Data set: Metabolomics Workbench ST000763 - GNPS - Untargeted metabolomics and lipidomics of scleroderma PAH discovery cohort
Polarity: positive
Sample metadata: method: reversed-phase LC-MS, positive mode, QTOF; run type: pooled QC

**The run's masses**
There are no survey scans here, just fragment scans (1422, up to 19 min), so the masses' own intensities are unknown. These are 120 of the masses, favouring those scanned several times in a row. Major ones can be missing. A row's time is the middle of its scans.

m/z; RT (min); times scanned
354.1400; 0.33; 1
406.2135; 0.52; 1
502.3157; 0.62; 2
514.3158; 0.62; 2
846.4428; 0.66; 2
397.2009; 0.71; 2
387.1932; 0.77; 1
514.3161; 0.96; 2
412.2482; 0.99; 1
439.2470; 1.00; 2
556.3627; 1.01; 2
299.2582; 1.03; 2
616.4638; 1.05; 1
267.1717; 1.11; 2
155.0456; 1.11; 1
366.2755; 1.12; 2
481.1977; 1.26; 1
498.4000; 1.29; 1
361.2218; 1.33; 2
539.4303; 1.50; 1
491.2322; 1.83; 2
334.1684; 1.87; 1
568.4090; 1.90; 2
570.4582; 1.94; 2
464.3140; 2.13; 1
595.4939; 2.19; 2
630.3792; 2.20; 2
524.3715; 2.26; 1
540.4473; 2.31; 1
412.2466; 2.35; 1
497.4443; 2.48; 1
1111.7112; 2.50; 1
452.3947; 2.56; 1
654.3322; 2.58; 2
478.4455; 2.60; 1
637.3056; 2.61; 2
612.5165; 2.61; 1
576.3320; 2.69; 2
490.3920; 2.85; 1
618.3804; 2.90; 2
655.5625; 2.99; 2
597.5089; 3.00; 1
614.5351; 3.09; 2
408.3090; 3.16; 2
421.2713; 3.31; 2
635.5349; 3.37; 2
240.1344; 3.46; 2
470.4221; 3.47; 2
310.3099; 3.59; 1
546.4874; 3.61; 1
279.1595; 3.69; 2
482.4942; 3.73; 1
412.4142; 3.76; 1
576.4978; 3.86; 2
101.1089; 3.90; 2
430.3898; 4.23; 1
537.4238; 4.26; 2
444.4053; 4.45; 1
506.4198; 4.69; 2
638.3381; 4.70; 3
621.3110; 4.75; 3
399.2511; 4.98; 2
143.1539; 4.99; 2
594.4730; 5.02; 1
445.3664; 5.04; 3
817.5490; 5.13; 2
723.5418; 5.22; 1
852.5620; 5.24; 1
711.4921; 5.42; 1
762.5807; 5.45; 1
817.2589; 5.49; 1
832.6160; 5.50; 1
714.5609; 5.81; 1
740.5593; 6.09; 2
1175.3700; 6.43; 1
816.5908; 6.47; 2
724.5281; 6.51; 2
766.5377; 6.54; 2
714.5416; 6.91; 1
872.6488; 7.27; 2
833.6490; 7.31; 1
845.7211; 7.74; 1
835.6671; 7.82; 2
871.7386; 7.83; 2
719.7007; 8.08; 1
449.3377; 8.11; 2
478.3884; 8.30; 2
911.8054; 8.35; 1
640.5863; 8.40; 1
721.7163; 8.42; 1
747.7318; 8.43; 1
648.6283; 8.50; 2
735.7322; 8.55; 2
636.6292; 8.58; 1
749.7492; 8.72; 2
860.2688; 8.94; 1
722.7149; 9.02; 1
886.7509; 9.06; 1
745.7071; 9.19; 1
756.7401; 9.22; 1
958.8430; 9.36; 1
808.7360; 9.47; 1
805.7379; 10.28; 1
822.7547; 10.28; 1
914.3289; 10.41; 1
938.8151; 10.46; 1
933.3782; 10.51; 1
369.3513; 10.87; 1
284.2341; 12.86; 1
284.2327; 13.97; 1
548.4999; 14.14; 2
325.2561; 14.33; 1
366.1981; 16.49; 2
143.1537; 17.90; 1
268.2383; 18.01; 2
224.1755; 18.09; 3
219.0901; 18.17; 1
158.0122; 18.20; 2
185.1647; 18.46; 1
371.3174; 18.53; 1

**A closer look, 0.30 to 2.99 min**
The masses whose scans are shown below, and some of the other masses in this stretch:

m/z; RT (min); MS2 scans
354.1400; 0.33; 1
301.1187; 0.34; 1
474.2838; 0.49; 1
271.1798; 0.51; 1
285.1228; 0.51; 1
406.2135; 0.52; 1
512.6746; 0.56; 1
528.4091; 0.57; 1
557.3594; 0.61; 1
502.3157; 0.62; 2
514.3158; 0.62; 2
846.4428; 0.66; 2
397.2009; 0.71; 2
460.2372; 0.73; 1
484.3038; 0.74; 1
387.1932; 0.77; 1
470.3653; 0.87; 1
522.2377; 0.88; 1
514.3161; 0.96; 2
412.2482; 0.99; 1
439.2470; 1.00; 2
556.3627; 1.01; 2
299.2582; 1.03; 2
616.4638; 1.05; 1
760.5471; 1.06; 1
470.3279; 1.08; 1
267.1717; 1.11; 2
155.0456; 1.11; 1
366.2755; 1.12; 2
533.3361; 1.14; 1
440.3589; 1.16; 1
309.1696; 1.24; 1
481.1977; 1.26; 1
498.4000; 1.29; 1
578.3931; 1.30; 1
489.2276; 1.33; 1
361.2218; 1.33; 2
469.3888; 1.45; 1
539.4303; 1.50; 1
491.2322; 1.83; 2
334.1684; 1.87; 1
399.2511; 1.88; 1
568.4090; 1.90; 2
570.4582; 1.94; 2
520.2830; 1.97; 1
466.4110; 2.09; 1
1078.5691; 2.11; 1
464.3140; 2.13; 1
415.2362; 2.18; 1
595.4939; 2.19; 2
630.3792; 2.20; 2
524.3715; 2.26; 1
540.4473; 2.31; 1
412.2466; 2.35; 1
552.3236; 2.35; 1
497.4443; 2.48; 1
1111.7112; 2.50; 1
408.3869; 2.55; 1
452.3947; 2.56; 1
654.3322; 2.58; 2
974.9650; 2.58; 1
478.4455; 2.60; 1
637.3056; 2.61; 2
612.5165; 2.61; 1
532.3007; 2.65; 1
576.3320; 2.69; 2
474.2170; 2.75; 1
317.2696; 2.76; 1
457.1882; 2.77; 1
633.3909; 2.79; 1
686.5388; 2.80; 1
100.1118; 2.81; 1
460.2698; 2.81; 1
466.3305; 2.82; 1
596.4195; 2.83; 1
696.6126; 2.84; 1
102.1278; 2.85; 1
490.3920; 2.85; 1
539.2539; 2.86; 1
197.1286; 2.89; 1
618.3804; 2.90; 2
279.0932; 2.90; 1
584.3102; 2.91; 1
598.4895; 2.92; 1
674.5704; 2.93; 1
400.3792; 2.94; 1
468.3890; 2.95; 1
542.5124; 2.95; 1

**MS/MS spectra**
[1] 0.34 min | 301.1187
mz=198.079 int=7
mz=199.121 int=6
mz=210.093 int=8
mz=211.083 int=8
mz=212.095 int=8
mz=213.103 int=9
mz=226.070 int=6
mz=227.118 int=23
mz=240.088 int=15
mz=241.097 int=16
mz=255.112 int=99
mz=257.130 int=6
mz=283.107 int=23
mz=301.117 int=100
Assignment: Ion C16H17N2O4+, likely [M+H]+ of C16H16N2O4; structure open. Confidence 0.81.
Assigned peaks: 301.117 C16H17N2O4+ (precursor) | 283.107 C16H15N2O3+ (H2O lost) | 257.130 C15H17N2O2+ (CO2 lost) | 255.112 C15H15N2O2+ (CH2O2 lost) | 241.097 C14H13N2O2+ (C2H4O2 lost) | 240.088 C14H12N2O2+• | 227.118 C14H15N2O+ (C2H2O3 lost) | 213.103 C13H13N2O+ (C3H4O3 lost)

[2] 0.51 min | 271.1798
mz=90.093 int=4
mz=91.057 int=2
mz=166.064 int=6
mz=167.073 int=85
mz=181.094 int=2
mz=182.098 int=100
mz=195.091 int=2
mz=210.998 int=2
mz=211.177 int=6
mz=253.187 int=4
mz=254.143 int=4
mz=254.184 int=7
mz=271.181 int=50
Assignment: Level 2: Doxylamine | C17H22N2O | [M+H]+ | CN(C)CCOC(C)(c1ccccc1)c1ccccn1. Compound class: Benzene and substituted derivatives.
Assigned peaks: 271.181 C17H23N2O+ (precursor) | 182.098 C13H12N+ (*C(C)(c1ccccc1)c1ccccn1) | 167.073 C12H9N+•

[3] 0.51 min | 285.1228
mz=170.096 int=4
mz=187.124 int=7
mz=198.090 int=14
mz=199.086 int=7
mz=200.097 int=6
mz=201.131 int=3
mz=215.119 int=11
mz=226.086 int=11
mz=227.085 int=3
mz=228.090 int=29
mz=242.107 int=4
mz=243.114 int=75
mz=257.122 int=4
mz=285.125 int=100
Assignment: Ion C16H17N2O3+, likely [M+H]+ of C16H16N2O3; structure open. Confidence 0.73.
Assigned peaks: 285.125 C16H17N2O3+ (precursor) | 243.114 C14H15N2O2+ (C2H2O lost) | 228.090 C13H12N2O2+• | 226.086 C14H12NO2+ (C2H5NO lost) | 215.119 C13H15N2O+ (C3H2O2 lost) | 199.086 C12H11N2O+ (C4H6O2 lost) | 187.124 C12H15N2+ (C4H2O3 lost) | 170.096 C12H12N+ (C4H5NO3 lost)

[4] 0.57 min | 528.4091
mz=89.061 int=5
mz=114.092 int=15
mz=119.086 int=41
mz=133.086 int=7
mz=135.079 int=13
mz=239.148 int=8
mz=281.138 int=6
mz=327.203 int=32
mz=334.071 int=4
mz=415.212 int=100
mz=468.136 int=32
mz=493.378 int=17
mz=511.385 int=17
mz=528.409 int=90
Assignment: Neutral losses: NH3 to 511.385. By mass alone: 119.086 C9H11+, 114.092 C6H12NO+.

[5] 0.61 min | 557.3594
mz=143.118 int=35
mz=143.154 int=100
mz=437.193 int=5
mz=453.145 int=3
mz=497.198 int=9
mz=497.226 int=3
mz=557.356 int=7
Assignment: By mass alone: 143.154 C8H19N2+. Formula candidates: C32H49N2O6+ 0.15.

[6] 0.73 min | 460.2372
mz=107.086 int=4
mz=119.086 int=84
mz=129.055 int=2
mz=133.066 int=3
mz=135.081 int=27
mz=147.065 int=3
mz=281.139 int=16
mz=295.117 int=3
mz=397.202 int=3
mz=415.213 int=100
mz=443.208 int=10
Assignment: By mass alone: 135.081 C9H11O+, 119.086 C9H11+.

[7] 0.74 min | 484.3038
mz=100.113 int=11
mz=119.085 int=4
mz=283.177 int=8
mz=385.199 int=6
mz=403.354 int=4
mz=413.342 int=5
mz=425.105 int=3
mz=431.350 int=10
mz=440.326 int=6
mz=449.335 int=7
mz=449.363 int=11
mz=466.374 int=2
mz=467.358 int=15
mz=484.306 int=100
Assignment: By mass alone: 119.085 C9H11+, 100.113 C6H14N+.

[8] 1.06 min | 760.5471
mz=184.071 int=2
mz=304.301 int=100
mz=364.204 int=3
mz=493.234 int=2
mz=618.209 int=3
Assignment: Ion formula probably C41H79NO9P+.
Assigned peaks: 304.301 C21H38N+

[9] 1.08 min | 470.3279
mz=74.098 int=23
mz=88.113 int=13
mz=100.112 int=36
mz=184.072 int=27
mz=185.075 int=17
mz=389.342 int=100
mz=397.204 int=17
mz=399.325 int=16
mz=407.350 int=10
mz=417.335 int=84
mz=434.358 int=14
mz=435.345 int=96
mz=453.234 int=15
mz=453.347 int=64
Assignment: By mass alone: 100.112 C6H14N+, 88.113 C5H14N+.

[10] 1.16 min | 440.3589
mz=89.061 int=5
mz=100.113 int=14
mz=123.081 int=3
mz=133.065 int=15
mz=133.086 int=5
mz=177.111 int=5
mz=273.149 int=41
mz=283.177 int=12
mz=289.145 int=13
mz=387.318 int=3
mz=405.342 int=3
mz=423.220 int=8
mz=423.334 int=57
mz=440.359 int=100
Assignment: The ion is C22H50NO7+. Confidence 0.99. Likely class: Organooxygen compounds.
Assigned peaks: 440.359 C22H50NO7+ (precursor) | 423.334 C22H47O7+ (NH3 lost) | 283.177 C12H27O7+ (C10H23N lost) | 133.086 C6H13O3+ | 133.065 C9H9O+ | 123.081 C8H11O+ | 89.061 C4H9O2+

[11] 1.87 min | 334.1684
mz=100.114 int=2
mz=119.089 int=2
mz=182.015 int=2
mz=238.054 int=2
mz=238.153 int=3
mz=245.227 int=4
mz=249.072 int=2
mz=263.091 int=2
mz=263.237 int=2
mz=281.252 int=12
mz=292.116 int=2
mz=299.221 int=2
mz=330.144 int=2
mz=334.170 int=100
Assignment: Unknown.

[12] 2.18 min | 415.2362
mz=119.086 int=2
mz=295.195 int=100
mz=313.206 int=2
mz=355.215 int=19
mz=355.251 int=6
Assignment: Neutral losses: C2H4O2 to 355.215. Formula candidates: C18H41O6P2+ 0.09.

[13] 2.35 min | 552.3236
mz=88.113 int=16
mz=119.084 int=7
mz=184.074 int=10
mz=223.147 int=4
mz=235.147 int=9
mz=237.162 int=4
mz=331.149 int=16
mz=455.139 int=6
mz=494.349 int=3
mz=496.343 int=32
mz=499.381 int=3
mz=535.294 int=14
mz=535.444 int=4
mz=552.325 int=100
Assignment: C28H52NNaO4PS+ fits the precursor's mass; [M+Na]+ of C28H52NO4PS. Structure not assigned.
Assigned peaks: 552.325 C28H52NNaO4PS+ (precursor) | 88.113 C5H14N+

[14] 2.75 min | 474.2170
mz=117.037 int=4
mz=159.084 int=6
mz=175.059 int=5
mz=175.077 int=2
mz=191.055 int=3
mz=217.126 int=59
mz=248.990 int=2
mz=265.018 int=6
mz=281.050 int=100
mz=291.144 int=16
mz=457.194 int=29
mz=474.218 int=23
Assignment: Reads as siloxane background ion. Confidence 0.95.

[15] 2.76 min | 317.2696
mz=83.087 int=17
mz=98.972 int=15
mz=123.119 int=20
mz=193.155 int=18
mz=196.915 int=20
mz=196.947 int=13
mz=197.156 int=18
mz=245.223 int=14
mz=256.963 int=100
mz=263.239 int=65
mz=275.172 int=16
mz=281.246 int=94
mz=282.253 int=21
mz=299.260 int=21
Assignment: The ion is C18H37O4+. This scan alone may not settle the call.

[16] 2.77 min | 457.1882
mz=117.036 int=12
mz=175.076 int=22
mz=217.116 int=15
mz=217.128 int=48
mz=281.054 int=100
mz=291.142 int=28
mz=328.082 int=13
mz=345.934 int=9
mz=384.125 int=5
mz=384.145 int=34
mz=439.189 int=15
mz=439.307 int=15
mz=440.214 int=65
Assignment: Reads as siloxane background ion. This scan alone may not settle the call. Confidence 0.88.

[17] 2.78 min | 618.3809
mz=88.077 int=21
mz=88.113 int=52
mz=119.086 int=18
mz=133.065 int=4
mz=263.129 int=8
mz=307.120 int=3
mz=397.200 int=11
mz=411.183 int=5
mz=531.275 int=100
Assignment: By mass alone: 119.086 C9H11+, 88.113 C5H14N+, 88.077 C4H10NO+. Formula candidates: C38H52NO6+ 0.11.

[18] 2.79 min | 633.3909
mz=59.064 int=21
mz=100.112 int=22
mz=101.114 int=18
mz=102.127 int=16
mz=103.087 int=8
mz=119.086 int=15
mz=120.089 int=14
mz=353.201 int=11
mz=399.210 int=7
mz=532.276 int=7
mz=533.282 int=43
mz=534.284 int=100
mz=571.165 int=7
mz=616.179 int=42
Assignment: By mass alone: 119.086 C9H11+, 103.087 C4H11N2O+, 102.127 C6H16N+, 100.112 C6H14N+.

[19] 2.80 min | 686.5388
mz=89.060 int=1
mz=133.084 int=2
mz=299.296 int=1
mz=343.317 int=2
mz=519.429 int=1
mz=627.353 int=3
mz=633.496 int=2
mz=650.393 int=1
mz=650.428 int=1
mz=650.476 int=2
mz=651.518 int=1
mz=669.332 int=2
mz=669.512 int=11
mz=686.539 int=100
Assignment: Ion formula probably C35H76NO11+. This scan alone may not settle the call. Confidence 0.72.
Assigned peaks: 686.539 C35H76NO11+ (precursor) | 669.512 C35H73O11+ (NH3 lost) | 633.496 C35H69O9+ (2 H2O + NH3 lost) | 299.296 C19H39O2+ | 89.060 C4H9O2+
Structure candidates for C35H72O11 [M+NH4]+, most likely first: CCCCCCCCCCCCCCCOCCOCCOCCOCCOCCOCCOCCOCCOCCOCCO, p=35% | something else, p=65%

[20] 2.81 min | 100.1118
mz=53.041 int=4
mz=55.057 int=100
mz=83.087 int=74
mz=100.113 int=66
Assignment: The ion is C6H14N+. This scan alone may not settle the call.

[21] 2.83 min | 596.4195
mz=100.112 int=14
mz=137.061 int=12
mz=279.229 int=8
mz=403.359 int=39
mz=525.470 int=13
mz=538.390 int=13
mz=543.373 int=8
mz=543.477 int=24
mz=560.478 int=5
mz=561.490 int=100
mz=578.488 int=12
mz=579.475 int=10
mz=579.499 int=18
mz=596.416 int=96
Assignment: Ion formula probably C33H58NO8+.

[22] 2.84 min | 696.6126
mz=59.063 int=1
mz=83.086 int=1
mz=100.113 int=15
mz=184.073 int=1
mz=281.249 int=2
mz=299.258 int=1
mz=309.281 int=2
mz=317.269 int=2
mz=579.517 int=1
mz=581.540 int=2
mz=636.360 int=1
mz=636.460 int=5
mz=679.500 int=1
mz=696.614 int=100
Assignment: By mass alone: 100.113 C6H14N+, 83.086 C6H11+.

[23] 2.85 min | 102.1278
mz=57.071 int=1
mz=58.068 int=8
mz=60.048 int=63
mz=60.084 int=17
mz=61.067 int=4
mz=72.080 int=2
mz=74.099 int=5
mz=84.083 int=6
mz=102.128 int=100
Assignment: Ion formula probably C6H16N+.

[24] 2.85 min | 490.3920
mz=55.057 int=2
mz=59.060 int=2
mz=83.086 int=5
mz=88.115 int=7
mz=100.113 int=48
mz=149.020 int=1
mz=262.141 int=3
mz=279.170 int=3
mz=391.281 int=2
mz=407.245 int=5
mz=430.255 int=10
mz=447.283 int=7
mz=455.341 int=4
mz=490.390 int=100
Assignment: Ion formula probably C30H52NO4+. This scan alone may not settle the call.

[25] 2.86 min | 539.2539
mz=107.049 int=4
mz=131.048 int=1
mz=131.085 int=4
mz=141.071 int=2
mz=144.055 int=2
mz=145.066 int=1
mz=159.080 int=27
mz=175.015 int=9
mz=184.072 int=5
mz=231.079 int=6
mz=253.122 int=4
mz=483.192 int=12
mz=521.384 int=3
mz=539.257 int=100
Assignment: Neutral losses: C4H8 to 483.192. By mass alone: 144.055 C8H6N3+, 141.071 C11H9+, 107.049 C7H7O+.

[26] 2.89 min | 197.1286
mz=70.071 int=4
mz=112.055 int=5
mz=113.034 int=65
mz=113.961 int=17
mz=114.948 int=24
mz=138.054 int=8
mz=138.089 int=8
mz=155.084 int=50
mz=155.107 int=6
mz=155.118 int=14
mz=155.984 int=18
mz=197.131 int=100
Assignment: Neutral losses: C2H2O to 155.118. By mass alone: 113.034 C4H5N2O2+.

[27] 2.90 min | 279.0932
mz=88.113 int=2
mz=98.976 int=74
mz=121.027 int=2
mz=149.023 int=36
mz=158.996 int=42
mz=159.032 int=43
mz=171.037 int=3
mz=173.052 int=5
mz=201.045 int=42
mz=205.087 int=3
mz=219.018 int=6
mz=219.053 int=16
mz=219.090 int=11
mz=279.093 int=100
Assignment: The ion is C18H16OP+. Much of the strong signal is not assigned to this ion.

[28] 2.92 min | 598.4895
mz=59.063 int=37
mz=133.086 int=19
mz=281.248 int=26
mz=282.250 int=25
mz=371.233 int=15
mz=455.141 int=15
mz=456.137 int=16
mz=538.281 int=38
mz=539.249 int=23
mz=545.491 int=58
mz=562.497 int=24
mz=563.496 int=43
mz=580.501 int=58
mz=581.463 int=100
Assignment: Ion formula probably C31H68NO9+. This scan alone may not settle the call.

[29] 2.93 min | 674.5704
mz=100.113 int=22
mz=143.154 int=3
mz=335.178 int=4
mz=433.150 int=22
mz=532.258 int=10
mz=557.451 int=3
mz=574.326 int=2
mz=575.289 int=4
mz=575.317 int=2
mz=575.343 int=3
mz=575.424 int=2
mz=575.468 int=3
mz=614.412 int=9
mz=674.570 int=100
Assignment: Ion formula probably C42H76NO5+. This scan alone may not settle the call.

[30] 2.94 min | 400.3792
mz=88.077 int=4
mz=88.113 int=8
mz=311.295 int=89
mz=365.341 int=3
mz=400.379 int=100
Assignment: Ion formula probably C24H50NO3+. Confidence 0.72.
Assigned peaks: 400.379 C24H50NO3+ (precursor) | 311.295 C20H39O2+ (C4H11NO lost) | 88.113 C5H14N+ | 88.077 C4H10NO+
Structure candidates for C24H50NO3 [M]+, most likely first: 2-hydroxyethyl-dimethyl-(2-octadecanoyloxyethyl)azanium, CCCCCCCCCCCCCCCCCC(=O)OCC[N+](C)(C)CCO, p=14% | something else, p=86%

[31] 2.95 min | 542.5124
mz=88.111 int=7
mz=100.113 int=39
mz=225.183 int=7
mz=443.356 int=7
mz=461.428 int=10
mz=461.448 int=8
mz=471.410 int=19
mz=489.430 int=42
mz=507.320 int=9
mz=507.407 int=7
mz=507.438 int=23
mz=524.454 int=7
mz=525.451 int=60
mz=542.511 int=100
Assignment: By mass alone: 88.111 C5H14N+.

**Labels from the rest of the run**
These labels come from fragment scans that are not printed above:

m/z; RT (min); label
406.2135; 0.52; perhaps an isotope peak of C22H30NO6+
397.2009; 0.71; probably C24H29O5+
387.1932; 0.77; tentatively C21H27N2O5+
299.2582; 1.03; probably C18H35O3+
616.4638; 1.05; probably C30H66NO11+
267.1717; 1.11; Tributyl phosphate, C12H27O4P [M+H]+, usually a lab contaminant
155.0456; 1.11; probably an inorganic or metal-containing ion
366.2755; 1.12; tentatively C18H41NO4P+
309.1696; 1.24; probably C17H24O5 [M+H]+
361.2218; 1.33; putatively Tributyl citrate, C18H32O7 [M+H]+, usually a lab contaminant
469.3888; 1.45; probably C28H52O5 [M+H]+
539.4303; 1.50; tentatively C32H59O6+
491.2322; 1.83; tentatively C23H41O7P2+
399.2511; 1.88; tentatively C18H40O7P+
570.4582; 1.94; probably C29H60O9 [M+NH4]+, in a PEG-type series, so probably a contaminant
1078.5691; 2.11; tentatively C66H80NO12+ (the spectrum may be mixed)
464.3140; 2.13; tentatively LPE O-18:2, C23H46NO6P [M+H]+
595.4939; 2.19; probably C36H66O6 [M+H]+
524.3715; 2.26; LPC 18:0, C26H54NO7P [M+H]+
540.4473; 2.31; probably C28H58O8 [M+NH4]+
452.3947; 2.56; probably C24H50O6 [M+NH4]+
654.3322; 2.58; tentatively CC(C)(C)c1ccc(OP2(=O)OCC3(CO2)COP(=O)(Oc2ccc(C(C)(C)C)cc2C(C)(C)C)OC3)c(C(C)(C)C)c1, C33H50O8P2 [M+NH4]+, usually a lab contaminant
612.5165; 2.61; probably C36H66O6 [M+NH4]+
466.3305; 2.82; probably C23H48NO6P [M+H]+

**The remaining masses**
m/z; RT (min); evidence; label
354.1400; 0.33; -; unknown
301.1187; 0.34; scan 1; probably C16H16N2O4 [M+H]+
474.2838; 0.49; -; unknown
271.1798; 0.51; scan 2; putatively Doxylamine, C17H22N2O [M+H]+
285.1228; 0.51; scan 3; probably C16H16N2O3 [M+H]+
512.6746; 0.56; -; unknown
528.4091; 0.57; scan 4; unknown
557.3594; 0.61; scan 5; unknown
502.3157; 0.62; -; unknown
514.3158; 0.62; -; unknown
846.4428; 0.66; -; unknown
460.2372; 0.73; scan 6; unknown
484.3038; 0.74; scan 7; unknown
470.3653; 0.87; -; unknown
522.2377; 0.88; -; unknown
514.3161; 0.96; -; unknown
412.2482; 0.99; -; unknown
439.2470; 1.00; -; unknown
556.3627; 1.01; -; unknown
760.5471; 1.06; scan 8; tentatively C41H79NO9P+
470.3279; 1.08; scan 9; unknown
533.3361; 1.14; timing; probably [2M+H]+ of the molecule that gives 267.1717 (Tributyl phosphate), usually a lab contaminant
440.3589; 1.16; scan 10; C22H50NO7+
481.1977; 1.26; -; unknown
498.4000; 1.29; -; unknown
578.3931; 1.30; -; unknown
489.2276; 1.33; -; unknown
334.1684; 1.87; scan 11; unknown
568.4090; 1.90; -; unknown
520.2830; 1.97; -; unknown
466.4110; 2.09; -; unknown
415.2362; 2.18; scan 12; unknown
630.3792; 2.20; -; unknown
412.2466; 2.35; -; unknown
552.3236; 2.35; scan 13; probably C28H52NO4PS [M+Na]+
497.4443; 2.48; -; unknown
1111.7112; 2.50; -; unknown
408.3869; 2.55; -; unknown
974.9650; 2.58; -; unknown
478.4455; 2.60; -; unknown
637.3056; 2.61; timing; probably [M+H]+ of the molecule that gives 654.3322 (C33H50O8P2), usually a lab contaminant
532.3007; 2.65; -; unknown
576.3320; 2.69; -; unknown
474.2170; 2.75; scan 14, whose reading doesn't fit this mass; unknown
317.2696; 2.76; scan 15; probably C18H37O4+
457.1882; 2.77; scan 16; probably a siloxane background ion
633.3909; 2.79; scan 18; unknown
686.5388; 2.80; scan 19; tentatively C35H76NO11+
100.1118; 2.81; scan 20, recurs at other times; probably C6H14N+ (perhaps background, or a peak's tail)
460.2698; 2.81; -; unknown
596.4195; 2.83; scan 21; tentatively C33H58NO8+
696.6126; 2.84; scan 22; unknown
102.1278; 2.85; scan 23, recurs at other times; tentatively C6H16N+ (perhaps background, or a peak's tail)
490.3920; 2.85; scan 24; tentatively C30H52NO4+
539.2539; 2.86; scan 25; unknown
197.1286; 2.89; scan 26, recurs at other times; unknown (perhaps background, or a peak's tail)
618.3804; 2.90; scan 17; unknown
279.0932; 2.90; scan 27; probably C18H16OP+ (the spectrum may be mixed)
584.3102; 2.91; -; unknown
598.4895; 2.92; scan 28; tentatively C31H68NO9+
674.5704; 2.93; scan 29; tentatively C42H76NO5+
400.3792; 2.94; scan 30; tentatively C24H50NO3+
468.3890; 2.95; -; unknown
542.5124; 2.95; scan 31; unknown

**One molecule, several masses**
- At 1.11 min, 2 masses probably come from one molecule, Tributyl phosphate (C12H27O4P), usually a lab contaminant: 267.1717 [M+H]+ and 533.3361 [2M+H]+.
- At 2.58 min, 2 masses probably come from one molecule, tentatively CC(C)(C)c1ccc(OP2(=O)OCC3(CO2)COP(=O)(Oc2ccc(C(C)(C)C)cc2C(C)(C)C)OC3)c(C(C)(C)C)c1 (C33H50O8P2), usually a lab contaminant: 654.3322 [M+NH4]+ and 637.3056 [M+H]+.